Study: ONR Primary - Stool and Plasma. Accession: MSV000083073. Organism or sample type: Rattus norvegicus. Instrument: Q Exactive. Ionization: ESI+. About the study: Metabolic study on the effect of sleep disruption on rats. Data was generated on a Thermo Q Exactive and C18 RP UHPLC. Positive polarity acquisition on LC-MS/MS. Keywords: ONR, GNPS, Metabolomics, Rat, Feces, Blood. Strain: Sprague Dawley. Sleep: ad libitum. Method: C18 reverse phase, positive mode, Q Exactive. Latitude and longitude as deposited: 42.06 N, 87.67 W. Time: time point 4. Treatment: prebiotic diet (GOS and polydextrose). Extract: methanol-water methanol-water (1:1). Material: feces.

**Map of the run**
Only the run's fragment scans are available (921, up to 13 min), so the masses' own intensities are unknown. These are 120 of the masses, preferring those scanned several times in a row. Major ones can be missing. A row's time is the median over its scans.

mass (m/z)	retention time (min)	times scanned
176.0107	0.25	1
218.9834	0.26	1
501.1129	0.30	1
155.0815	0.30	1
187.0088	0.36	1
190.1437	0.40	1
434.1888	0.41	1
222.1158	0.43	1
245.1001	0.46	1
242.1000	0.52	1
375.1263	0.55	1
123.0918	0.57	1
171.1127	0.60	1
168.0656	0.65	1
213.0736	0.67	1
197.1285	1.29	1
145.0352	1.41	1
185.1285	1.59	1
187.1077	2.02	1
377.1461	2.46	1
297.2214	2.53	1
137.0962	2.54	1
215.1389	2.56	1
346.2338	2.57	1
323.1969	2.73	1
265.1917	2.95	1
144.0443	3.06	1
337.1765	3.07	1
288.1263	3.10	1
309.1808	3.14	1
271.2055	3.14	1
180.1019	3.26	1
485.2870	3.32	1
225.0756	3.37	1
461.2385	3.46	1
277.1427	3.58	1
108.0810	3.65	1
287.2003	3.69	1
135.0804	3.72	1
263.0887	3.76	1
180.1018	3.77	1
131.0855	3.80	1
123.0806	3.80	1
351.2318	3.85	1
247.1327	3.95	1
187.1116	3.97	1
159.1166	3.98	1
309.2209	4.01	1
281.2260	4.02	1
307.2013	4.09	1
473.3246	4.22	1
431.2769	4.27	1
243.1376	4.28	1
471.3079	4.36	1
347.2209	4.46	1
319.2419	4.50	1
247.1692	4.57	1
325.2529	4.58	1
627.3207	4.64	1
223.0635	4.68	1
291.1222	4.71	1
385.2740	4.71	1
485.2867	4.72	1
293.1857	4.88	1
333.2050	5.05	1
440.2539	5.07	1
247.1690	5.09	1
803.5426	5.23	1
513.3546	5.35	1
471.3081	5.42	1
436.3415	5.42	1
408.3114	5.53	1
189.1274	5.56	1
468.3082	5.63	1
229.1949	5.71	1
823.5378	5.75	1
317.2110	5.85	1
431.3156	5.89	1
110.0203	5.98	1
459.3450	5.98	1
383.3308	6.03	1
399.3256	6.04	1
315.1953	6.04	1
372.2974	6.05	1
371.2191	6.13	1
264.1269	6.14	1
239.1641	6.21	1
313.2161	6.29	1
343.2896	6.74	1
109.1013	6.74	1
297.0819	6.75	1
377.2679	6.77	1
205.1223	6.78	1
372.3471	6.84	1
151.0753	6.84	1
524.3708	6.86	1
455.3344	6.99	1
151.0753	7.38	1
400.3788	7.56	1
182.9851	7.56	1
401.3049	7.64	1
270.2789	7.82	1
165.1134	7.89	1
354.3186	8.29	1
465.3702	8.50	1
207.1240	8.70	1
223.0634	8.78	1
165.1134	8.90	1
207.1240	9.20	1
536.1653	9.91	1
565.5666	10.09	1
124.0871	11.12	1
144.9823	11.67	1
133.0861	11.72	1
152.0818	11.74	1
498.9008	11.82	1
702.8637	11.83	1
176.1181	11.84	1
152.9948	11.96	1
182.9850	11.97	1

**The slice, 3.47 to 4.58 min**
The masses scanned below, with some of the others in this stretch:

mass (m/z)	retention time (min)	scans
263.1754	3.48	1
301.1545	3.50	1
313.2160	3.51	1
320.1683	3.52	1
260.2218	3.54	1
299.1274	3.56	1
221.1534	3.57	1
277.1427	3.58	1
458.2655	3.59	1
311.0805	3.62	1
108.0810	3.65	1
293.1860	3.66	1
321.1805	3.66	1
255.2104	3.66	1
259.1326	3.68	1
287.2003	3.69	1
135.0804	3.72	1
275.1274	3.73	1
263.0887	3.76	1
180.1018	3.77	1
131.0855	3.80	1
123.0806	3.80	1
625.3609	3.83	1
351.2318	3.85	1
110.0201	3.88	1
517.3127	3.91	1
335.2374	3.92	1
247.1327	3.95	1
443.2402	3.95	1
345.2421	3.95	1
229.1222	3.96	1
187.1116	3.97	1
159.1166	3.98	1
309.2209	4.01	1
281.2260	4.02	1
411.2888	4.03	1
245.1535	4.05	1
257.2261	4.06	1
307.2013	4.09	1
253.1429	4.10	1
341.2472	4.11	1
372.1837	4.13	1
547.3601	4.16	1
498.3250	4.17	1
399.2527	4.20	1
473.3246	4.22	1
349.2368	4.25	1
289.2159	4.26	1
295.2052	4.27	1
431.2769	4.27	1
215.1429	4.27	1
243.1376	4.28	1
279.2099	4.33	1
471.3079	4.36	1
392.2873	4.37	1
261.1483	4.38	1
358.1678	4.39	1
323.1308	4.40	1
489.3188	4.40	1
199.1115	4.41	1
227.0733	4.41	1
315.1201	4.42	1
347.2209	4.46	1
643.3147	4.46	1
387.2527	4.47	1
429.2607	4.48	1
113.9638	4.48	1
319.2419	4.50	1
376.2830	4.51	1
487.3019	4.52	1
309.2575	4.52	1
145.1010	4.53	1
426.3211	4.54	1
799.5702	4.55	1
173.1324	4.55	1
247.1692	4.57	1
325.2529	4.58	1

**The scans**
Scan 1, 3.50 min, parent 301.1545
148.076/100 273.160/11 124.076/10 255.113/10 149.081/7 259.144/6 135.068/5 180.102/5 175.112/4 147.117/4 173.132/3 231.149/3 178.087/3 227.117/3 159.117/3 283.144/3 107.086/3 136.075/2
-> Ion formula C17H21N2O3+; adduct and structure open.
Peak formulas, by exact mass: 273.160 = C16H21N2O2+ (loss of CO) | 259.144 = C15H19N2O2+ (loss of C2H2O) | 255.113 = C15H15N2O2+ (loss of C2H6O) | 180.102 = C10H14NO2+ | 175.112 = C12H15O+ | 148.076 = C9H10NO+ | 124.076 = C7H10NO+

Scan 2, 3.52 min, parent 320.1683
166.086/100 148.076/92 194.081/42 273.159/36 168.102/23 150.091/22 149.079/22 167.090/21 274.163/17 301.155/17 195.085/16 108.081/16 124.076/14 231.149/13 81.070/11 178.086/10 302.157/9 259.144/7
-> Ion C17H23N2O4+, likely [M+H]+ of C17H22N2O4; structure open. What was isolated is the M+1 isotope of that ion.

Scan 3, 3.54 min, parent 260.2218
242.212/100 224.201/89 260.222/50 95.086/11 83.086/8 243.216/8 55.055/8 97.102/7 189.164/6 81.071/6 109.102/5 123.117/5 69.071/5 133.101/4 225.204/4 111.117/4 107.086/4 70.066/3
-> Ion C14H30NO3+, likely [M+H]+ of C14H29NO3; structure open. Class: Fatty Acyls.
Peak formulas, by exact mass: 260.222 = C14H30NO3+ (precursor) | 242.212 = C14H28NO2+ (loss of H2O) | 224.201 = C14H26NO+ (loss of 2 H2O) | 189.164 = C14H21+ | 133.101 = C10H13+ | 123.117 = C9H15+ | 109.102 = C8H13+ | 97.102 = C7H13+ | 95.086 = C7H11+ | 83.086 = C6H11+ | 81.071 = C6H9+ | 69.071 = C5H9+ | 55.055 = C4H7+

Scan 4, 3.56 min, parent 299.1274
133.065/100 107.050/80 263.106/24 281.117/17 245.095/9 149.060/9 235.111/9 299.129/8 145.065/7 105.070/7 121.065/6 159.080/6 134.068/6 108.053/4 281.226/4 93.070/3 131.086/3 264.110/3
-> [M+H]+, C18H18O4, O=C1OCC(Cc2cccc(O)c2)C1Cc1cccc(O)c1, Enterolactone [level 2]. Class: Lignans, neolignans and related compounds / Furanoid lignans.
Peak formulas, by exact mass: 299.129 = C18H19O4+ (precursor) | 281.117 = C18H17O3+ (loss of H2O) | 263.106 = C18H15O2+ (loss of 2 H2O) | 235.111 = C17H15O+ (loss of CH2O2 + H2O) | 159.080 = C11H11O+ | 149.060 = C9H9O2+ | 145.065 = C10H9O+ | 133.065 = C9H9O+ | 121.065 = C8H9O+ | 107.050 = C7H7O+ (*Cc1cccc(O)c1) | 105.070 = C8H9+

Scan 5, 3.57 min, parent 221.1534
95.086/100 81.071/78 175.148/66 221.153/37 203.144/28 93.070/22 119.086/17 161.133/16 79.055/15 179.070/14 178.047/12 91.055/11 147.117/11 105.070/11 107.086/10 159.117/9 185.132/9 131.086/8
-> Ion formula C14H21O2+; adduct and structure open.
Peak formulas, by exact mass: 221.153 = C14H21O2+ (precursor) | 203.144 = C14H19O+ (loss of H2O) | 185.132 = C14H17+ (loss of 2 H2O) | 175.148 = C13H19+ (loss of CH2O2) | 161.133 = C12H17+ (loss of C2H4O2) | 159.117 = C12H15+ (loss of C2H6O2) | 147.117 = C11H15+ (loss of C3H6O2) | 131.086 = C10H11+ (loss of C4H10O2) | 119.086 = C9H11+ | 107.086 = C8H11+ | 105.070 = C8H9+ | 95.086 = C7H11+ | 93.070 = C7H9+ | 91.055 = C7H7+ | 81.071 = C6H9+ | 79.055 = C6H7+
Possible structures (probability): 1-oxacyclopentadeca-7,10,13-trien-2-one, O=C1CCCCC=CCC=CCC=CCO1 as [M+H]+: 0.06 | 1a,1b-dihomo-jasmonic acid, CCC=CCC1C(=O)CCC1CCCC(=O)O as [M+H-H2O]+: 0.06 | C=C1CCC=C(C)CCC2CC(=O)OCC12 as [M+H]+: 0.03 | not listed: 0.85

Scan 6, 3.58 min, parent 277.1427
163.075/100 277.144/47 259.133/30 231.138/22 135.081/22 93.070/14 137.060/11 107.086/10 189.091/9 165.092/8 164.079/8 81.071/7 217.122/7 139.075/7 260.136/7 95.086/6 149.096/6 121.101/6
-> Ion formula C16H21O4+; adduct and structure open.
Peak formulas, by exact mass: 277.144 = C16H21O4+ (precursor) | 259.133 = C16H19O3+ (loss of H2O) | 231.138 = C15H19O2+ (loss of CH2O2) | 217.122 = C14H17O2+ (loss of C2H4O2) | 189.091 = C12H13O2+ (loss of C4H8O2) | 165.092 = C10H13O2+ | 163.075 = C10H11O2+ | 149.096 = C10H13O+ | 139.075 = C8H11O2+ | 137.060 = C8H9O2+ | 135.081 = C9H11O+ | 121.101 = C9H13+ | 107.086 = C8H11+ | 95.086 = C7H11+ | 93.070 = C7H9+ | 81.071 = C6H9+

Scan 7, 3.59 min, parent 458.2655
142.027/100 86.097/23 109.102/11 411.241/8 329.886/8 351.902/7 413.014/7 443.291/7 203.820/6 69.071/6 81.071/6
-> Low-mass fragments fit 109.102 C8H13+, 86.097 C5H12N+, 81.071 C6H9+. Often a marker: 86.097 (leucine or isoleucine immonium); isomers are possible. Ranked ion formulas (unconfirmed): C23H41NO6P+ 0.21. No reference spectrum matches.

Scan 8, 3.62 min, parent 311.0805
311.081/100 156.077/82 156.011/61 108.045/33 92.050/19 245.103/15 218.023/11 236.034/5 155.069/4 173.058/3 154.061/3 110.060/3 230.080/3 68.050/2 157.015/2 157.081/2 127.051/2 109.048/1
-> C12H14N4O4S, seen as [M+H]+. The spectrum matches Sulfadimethoxine, c1cc(S(=O)(=O)Nc2cc(OC)nc(OC)n2)ccc1N (MSI level 2). Could also be Sulfadoxine (COc1ncnc(NS(=O)(=O)c2ccc(N)cc2)c1OC). Class: Benzenoids / Benzene and substituted derivatives.
Peak formulas, by exact mass: 311.081 = C12H15N4O4S+ (precursor) | 245.103 = C12H13N4O2+ (loss of H2O2S) | 218.023 = C6H8N3O4S+ (loss of C6H7N) | 156.077 = C6H10N3O2+ | 156.011 = C6H6NO2S+ | 154.061 = C6H8N3O2+ | 127.051 = C5H7N2O2+ | 110.060 = C6H8NO+ | 108.045 = C6H6NO+ | 92.050 = C6H6N+

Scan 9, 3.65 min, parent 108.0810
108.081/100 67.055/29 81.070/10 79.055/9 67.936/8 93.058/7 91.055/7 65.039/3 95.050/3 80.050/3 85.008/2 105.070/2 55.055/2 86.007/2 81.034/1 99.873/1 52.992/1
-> Ion formula C7H10N+; adduct and structure open.
Peak formulas, by exact mass: 108.081 = C7H10N+ (precursor) | 93.058 = C6H7N+• | 91.055 = C7H7+ (loss of NH3) | 81.070 = C6H9+ (loss of HCN) | 80.050 = C5H6N+ (loss of C2H4) | 79.055 = C6H7+ (loss of CH3N) | 67.055 = C5H7+ (loss of C2H3N) | 65.039 = C5H5+ (loss of C2H5N)

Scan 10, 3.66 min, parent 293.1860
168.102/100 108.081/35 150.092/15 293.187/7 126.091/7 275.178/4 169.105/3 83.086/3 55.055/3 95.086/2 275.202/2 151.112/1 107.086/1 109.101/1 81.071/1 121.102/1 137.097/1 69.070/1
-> Ion formula C16H25N2O3+; adduct and structure open.
Peak formulas, by exact mass: 293.187 = C16H25N2O3+ (precursor) | 168.102 = C9H14NO2+ | 150.092 = C9H12NO+ | 126.091 = C7H12NO+ | 108.081 = C7H10N+

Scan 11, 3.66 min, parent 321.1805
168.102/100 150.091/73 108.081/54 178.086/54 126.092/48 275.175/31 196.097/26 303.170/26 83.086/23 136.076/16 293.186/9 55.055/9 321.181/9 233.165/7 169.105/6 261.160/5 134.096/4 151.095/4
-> Ion C17H25N2O4+, likely [M+H]+ of C17H24N2O4; structure open.
Peak formulas, by exact mass: 321.181 = C17H25N2O4+ (precursor) | 303.170 = C17H23N2O3+ (loss of H2O) | 293.186 = C16H25N2O3+ (loss of CO) | 275.175 = C16H23N2O2+ (loss of CH2O2) | 261.160 = C15H21N2O2+ (loss of C2H4O2) | 233.165 = C14H21N2O+ (loss of C3H4O3) | 196.097 = C10H14NO3+ | 178.086 = C10H12NO2+ | 168.102 = C9H14NO2+ | 150.091 = C9H12NO+ | 136.076 = C8H10NO+ | 126.092 = C7H12NO+ | 108.081 = C7H10N+ | 83.086 = C6H11+ | 55.055 = C4H7+

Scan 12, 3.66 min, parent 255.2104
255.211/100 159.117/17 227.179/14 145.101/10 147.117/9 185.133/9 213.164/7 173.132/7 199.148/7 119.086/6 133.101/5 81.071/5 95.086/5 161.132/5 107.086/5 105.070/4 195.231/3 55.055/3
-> Ion formula C19H27+; adduct and structure open.
Peak formulas, by exact mass: 255.211 = C19H27+ (precursor) | 227.179 = C17H23+ (loss of C2H4) | 213.164 = C16H21+ (loss of C3H6) | 199.148 = C15H19+ (loss of C4H8) | 185.133 = C14H17+ (loss of C5H10) | 173.132 = C13H17+ (loss of C6H10) | 161.132 = C12H17+ (loss of C7H10) | 159.117 = C12H15+ (loss of C7H12) | 147.117 = C11H15+ | 145.101 = C11H13+ | 133.101 = C10H13+ | 119.086 = C9H11+ | 107.086 = C8H11+ | 105.070 = C8H9+ | 95.086 = C7H11+ | 81.071 = C6H9+ | 55.055 = C4H7+

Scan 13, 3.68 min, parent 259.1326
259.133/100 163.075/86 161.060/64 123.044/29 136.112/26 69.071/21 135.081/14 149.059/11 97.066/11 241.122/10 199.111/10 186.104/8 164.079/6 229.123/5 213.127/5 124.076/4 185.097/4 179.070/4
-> Ion formula C16H19O3+; adduct and structure open.
Peak formulas, by exact mass: 259.133 = C16H19O3+ (precursor) | 241.122 = C16H17O2+ (loss of H2O) | 229.123 = C15H17O2+ (loss of CH2O) | 213.127 = C15H17O+ (loss of CH2O2) | 199.111 = C14H15O+ (loss of C2H4O2) | 185.097 = C13H13O+ (loss of C3H6O2) | 179.070 = C10H11O3+ (loss of C6H8) | 163.075 = C10H11O2+ (loss of C6H8O) | 161.060 = C10H9O2+ (loss of C6H10O) | 149.059 = C9H9O2+ | 135.081 = C9H11O+ | 123.044 = C7H7O2+ | 97.066 = C6H9O+ | 69.071 = C5H9+

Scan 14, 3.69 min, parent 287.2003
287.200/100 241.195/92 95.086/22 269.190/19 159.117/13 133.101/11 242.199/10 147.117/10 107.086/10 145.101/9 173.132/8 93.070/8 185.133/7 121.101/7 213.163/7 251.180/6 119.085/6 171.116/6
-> Ion formula C19H27O2+; adduct and structure open.
Peak formulas, by exact mass: 287.200 = C19H27O2+ (precursor) | 269.190 = C19H25O+ (loss of H2O) | 251.180 = C19H23+ (loss of 2 H2O) | 241.195 = C18H25+ (loss of CH2O2) | 213.163 = C16H21+ (loss of C3H6O2) | 185.133 = C14H17+ | 173.132 = C13H17+ | 171.116 = C13H15+ | 159.117 = C12H15+ | 147.117 = C11H15+ | 145.101 = C11H13+ | 133.101 = C10H13+ | 121.101 = C9H13+ | 119.085 = C9H11+ | 107.086 = C8H11+ | 95.086 = C7H11+ | 93.070 = C7H9+

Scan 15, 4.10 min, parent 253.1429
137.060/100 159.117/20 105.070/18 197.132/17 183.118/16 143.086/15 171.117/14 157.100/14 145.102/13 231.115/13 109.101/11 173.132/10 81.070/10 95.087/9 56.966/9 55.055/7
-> Ion C14H21O4+, likely [M+H]+ of C14H20O4; structure open.
Peak formulas, by exact mass: 171.117 = C13H15+ | 159.117 = C12H15+ (loss of C2H6O4) | 145.102 = C11H13+ | 143.086 = C11H11+ | 137.060 = C8H9O2+ | 109.101 = C8H13+ | 105.070 = C8H9+ | 95.087 = C7H11+ | 81.070 = C6H9+ | 55.055 = C4H7+
Possible structures for C14H20O4 [M+H]+ (probability): 7-(3-hydroxy-5-methoxyphenyl)heptanoic acid, COc1cc(O)cc(CCCCCCC(=O)O)c1: 0.07 | COc1cc(CCCCCCC(=O)O)ccc1O (in silico): 0.06 | not listed: 0.87

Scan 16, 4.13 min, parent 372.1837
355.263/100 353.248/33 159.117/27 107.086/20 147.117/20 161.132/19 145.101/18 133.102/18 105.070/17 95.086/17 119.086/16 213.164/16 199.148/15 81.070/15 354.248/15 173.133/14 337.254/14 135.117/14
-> Low-mass fragments fit 173.133 C13H17+, 161.132 C12H17+, 159.117 C12H15+, 147.117 C11H15+, 145.101 C11H13+, 135.117 C10H15+, 133.102 C10H13+, 119.086 C9H11+, 107.086 C8H11+, 105.070 C8H9+, 95.086 C7H11+, 81.070 C6H9+. Formula: undetermined. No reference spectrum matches.

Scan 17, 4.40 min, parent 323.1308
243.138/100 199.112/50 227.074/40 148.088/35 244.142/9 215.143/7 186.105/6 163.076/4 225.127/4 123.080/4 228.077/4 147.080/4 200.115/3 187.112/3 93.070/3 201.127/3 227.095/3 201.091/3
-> Ranked ion formulas (unconfirmed): C17H23O4S+ 0.39. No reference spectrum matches.

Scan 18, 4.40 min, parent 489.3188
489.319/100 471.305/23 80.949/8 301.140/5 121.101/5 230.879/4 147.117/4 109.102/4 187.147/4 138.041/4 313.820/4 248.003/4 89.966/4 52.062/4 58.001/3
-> Ion formula probably C27H46NaO6+.

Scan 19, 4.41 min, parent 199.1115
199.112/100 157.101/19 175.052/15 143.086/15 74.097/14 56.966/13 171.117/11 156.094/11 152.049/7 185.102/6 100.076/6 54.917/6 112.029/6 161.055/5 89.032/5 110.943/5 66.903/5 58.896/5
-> Ion formula probably C14H15O+. This scan alone may not settle the call.

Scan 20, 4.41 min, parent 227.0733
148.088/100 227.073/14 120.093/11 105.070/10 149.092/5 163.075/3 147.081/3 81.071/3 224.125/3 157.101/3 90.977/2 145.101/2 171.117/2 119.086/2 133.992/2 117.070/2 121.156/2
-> Low-mass fragments fit 105.070 C8H9+. Ranked ion formulas (unconfirmed): C11H15O3S+ 0.83. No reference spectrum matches.

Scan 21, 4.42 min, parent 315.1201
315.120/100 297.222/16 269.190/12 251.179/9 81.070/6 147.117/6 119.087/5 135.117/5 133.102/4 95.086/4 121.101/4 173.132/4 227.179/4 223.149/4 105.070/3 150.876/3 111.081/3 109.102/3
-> Ion formula probably C16H20NaO5+. This ion alone may not settle the call.

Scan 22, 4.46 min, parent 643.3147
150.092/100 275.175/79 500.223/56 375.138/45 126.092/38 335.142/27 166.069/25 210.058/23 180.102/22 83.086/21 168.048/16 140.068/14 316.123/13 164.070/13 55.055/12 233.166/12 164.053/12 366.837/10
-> Ion C33H47N4O7S+, likely [M+H]+ of C33H46N4O7S; structure open.
Peak formulas, by exact mass: 500.223 = C26H34N3O5S+ | 375.138 = C19H23N2O4S+ | 335.142 = C17H23N2O3S+ | 275.175 = C16H23N2O2+ | 233.166 = C14H21N2O+ | 210.058 = C10H12NO2S+ | 180.102 = C10H14NO2+ | 168.048 = C8H10NOS+ | 166.069 = C9H12NS+ | 164.070 = C9H10NO2+ | 164.053 = C9H10NS+ | 150.092 = C9H12NO+ | 126.092 = C7H12NO+ | 83.086 = C6H11+ | 55.055 = C4H7+

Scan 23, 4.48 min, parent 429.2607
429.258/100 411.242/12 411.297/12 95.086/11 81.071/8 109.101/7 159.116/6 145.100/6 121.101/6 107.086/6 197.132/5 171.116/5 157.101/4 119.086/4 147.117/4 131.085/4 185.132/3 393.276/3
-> Low-mass fragments fit 157.101 C12H13+, 147.117 C11H15+, 131.085 C10H11+, 121.101 C9H13+, 119.086 C9H11+, 109.101 C8H13+, 107.086 C8H11+, 95.086 C7H11+, 81.071 C6H9+. Formula: undetermined. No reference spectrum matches.

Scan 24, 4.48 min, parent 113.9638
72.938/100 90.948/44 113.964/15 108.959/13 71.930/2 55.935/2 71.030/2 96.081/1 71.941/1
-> Reads as iron adduct ion (FeC2H4NO+).

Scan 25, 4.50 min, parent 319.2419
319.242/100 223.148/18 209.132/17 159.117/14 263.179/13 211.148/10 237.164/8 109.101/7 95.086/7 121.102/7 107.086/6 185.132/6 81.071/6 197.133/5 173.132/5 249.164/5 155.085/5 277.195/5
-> Ion formula probably C24H31+.
Peak formulas, by exact mass: 319.242 = C24H31+ (precursor) | 277.195 = C21H25+ (loss of C3H6) | 263.179 = C20H23+ (loss of C4H8) | 249.164 = C19H21+ (loss of C5H10) | 237.164 = C18H21+ (loss of C6H10) | 223.148 = C17H19+ (loss of C7H12) | 211.148 = C16H19+ | 209.132 = C16H17+ | 197.133 = C15H17+ | 185.132 = C14H17+ | 173.132 = C13H17+ | 159.117 = C12H15+ | 155.085 = C12H11+ | 121.102 = C9H13+ | 109.101 = C8H13+ | 107.086 = C8H11+ | 95.086 = C7H11+ | 81.071 = C6H9+

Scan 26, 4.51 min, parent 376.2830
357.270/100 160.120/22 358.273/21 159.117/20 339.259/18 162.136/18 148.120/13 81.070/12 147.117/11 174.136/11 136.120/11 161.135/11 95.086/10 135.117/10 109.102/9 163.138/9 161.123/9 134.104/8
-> Ion formula probably C23H38NO3+.

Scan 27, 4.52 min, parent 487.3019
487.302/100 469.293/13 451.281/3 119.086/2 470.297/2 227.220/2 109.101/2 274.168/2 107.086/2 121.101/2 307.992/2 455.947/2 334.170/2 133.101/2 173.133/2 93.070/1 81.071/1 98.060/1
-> Ion formula probably C27H44NaO6+. This scan alone may not settle the call.
Peak formulas, by exact mass: 487.302 = C27H44NaO6+ (precursor) | 469.293 = C27H42NaO5+ (loss of H2O) | 173.133 = C13H17+ | 133.101 = C10H13+ | 121.101 = C9H13+ | 119.086 = C9H11+ | 109.101 = C8H13+ | 107.086 = C8H11+ | 93.070 = C7H9+ | 81.071 = C6H9+
Possible structures for C27H44O6 [M+Na]+ (probability): Ecdysone, CC(C(O)CCC(C)(C)O)C1CCC2(O)C3=CC(=O)C4CC(O)C(O)CC4(C)C3CCC12C: 0.21 | Ponasterone A, CC(C)CCC(O)C(C)(O)C1CCC2(O)C3=CC(=O)C4CC(O)C(O)CC4(C)C3CCC12C: 0.06 | 2-Deoxy-20-hydroxyecdysone, CC(C)(O)CCC(O)C(C)(O)C1CCC2(O)C3=CC(=O)C4CC(O)CCC4(C)C3CCC12C: 0.03 | not listed: 0.70

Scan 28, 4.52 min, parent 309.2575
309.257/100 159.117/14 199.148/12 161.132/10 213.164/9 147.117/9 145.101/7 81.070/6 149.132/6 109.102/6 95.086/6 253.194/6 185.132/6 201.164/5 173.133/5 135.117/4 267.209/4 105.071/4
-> Ion formula probably C23H33+. This spectrum alone may not be enough to confirm it.
Peak formulas, by exact mass: 309.257 = C23H33+ (precursor) | 213.164 = C16H21+ (loss of C7H12) | 201.164 = C15H21+ | 199.148 = C15H19+ | 185.132 = C14H17+ | 173.133 = C13H17+ | 161.132 = C12H17+ | 159.117 = C12H15+ | 149.132 = C11H17+ | 147.117 = C11H15+ | 145.101 = C11H13+ | 135.117 = C10H15+ | 109.102 = C8H13+ | 105.071 = C8H9+ | 95.086 = C7H11+ | 81.070 = C6H9+

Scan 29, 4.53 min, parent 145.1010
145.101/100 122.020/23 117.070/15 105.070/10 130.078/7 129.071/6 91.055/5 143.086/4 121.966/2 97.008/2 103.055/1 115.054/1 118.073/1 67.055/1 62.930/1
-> Ion formula C11H13+; adduct and structure open.
Peak formulas, by exact mass: 145.101 = C11H13+ (precursor) | 130.078 = C10H10+• | 129.071 = C10H9+ (loss of CH4) | 117.070 = C9H9+ (loss of C2H4) | 105.070 = C8H9+ (loss of C3H4) | 91.055 = C7H7+ (loss of C4H6)
Possible structures for C11H14O [M+H-H2O]+ (probability): 4-methyl-1,2,3,4-tetrahydronaphthalen-1-ol, CC1CCC(O)c2ccccc21: 0.04 | 1-methyl-3,4-dihydro-2H-naphthalen-1-ol, CC1(O)CCCc2ccccc21: 0.04 | 2,2-dimethyl-1,3-dihydroinden-1-ol, CC1(C)Cc2ccccc2C1O: 0.03 | not listed: 0.89

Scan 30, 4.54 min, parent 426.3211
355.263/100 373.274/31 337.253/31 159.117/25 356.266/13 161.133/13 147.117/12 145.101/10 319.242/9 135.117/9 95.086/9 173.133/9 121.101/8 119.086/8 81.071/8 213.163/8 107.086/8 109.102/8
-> Likely Muricholic acid, CC(CCC(=O)O)C1CCC2C3C(O)C(O)C4CC(O)CCC4(C)C3CCC12C (C24H40O5, [M+NH4]+). Class: Steroids and steroid derivatives.
Peak formulas, by exact mass: 373.274 = C24H37O3+ (loss of 2 H2O + NH3) | 355.263 = C24H35O2+ | 337.253 = C24H33O+ | 213.163 = C16H21+ | 173.133 = C13H17+ | 161.133 = C12H17+ | 159.117 = C12H15+ | 147.117 = C11H15+ | 145.101 = C11H13+ | 135.117 = C10H15+ | 121.101 = C9H13+ | 119.086 = C9H11+ | 109.102 = C8H13+ | 107.086 = C8H11+ | 95.086 = C7H11+ | 81.071 = C6H9+
Possible structures for C24H40O5 [M+NH4]+ (probability): Muricholic acid, CC(CCC(=O)O)C1CCC2C3C(O)C(O)C4CC(O)CCC4(C)C3CCC12C: 0.73 | CC(CCC(=O)O)C1CCC2C3C(O)CC4CC(O)CCC4(C)C3C(O)CC12C: 0.05 | not listed: 0.22

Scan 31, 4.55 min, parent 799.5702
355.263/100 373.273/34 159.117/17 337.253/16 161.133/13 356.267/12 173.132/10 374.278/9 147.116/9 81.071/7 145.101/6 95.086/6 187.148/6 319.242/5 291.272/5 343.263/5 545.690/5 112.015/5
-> Low-mass fragments fit 173.132 C13H17+, 161.133 C12H17+, 159.117 C12H15+, 145.101 C11H13+, 81.071 C6H9+. Formula: undetermined. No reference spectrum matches.

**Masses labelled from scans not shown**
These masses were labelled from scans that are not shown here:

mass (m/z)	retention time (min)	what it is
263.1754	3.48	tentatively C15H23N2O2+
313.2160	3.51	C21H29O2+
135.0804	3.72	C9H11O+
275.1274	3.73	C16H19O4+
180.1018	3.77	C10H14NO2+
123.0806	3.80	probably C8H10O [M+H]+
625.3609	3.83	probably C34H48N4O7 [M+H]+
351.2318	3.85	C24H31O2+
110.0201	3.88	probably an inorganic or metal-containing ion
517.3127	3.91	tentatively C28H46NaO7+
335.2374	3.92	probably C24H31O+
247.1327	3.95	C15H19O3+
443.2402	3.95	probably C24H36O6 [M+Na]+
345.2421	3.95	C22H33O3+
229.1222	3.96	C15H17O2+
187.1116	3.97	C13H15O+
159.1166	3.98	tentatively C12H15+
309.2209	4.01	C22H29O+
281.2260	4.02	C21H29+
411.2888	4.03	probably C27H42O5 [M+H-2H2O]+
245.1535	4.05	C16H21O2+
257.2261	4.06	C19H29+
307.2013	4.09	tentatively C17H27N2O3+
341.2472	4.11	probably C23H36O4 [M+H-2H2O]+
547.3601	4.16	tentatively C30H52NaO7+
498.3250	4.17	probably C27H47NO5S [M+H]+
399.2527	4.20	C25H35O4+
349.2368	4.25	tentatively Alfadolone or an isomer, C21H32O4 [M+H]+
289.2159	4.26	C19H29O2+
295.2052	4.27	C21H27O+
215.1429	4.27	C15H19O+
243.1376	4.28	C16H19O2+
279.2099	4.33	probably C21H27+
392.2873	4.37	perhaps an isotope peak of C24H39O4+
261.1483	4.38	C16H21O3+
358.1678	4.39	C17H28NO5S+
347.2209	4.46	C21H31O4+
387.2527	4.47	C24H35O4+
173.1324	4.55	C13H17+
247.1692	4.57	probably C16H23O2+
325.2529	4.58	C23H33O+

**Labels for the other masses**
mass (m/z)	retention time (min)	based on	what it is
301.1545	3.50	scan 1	C17H21N2O3+
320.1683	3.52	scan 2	perhaps an isotope peak of C17H23N2O4+
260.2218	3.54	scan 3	probably C14H29NO3 [M+H]+
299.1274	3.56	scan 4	putatively Enterolactone, C18H18O4 [M+H]+
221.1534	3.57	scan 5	C14H21O2+
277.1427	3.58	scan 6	C16H21O4+
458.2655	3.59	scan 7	unassigned
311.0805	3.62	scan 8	putatively Sulfadimethoxine or an isomer, C12H14N4O4S [M+H]+, often an added standard
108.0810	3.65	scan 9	C7H10N+
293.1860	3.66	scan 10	C16H25N2O3+
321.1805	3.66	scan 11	probably C17H24N2O4 [M+H]+
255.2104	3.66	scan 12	C19H27+
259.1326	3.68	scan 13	C16H19O3+
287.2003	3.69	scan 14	C19H27O2+
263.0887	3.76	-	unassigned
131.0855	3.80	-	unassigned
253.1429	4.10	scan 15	probably C14H20O4 [M+H]+
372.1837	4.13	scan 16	unassigned
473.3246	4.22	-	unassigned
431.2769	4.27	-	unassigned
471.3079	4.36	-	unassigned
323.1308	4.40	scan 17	unassigned
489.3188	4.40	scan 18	tentatively C27H46NaO6+
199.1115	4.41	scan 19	tentatively C14H15O+
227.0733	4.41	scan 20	unassigned
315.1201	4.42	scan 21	tentatively C16H20NaO5+
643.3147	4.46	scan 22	probably C33H46N4O7S [M+H]+
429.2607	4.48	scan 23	unassigned
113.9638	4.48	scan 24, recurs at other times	probably an iron adduct ion (perhaps background, or a peak's tail)
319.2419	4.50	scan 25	tentatively C24H31+
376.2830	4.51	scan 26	tentatively C23H38NO3+
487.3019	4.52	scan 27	tentatively C27H44NaO6+
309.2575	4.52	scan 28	tentatively C23H33+
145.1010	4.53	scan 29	C11H13+
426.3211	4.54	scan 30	likely Muricholic acid, C24H40O5 [M+NH4]+
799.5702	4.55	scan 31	unassigned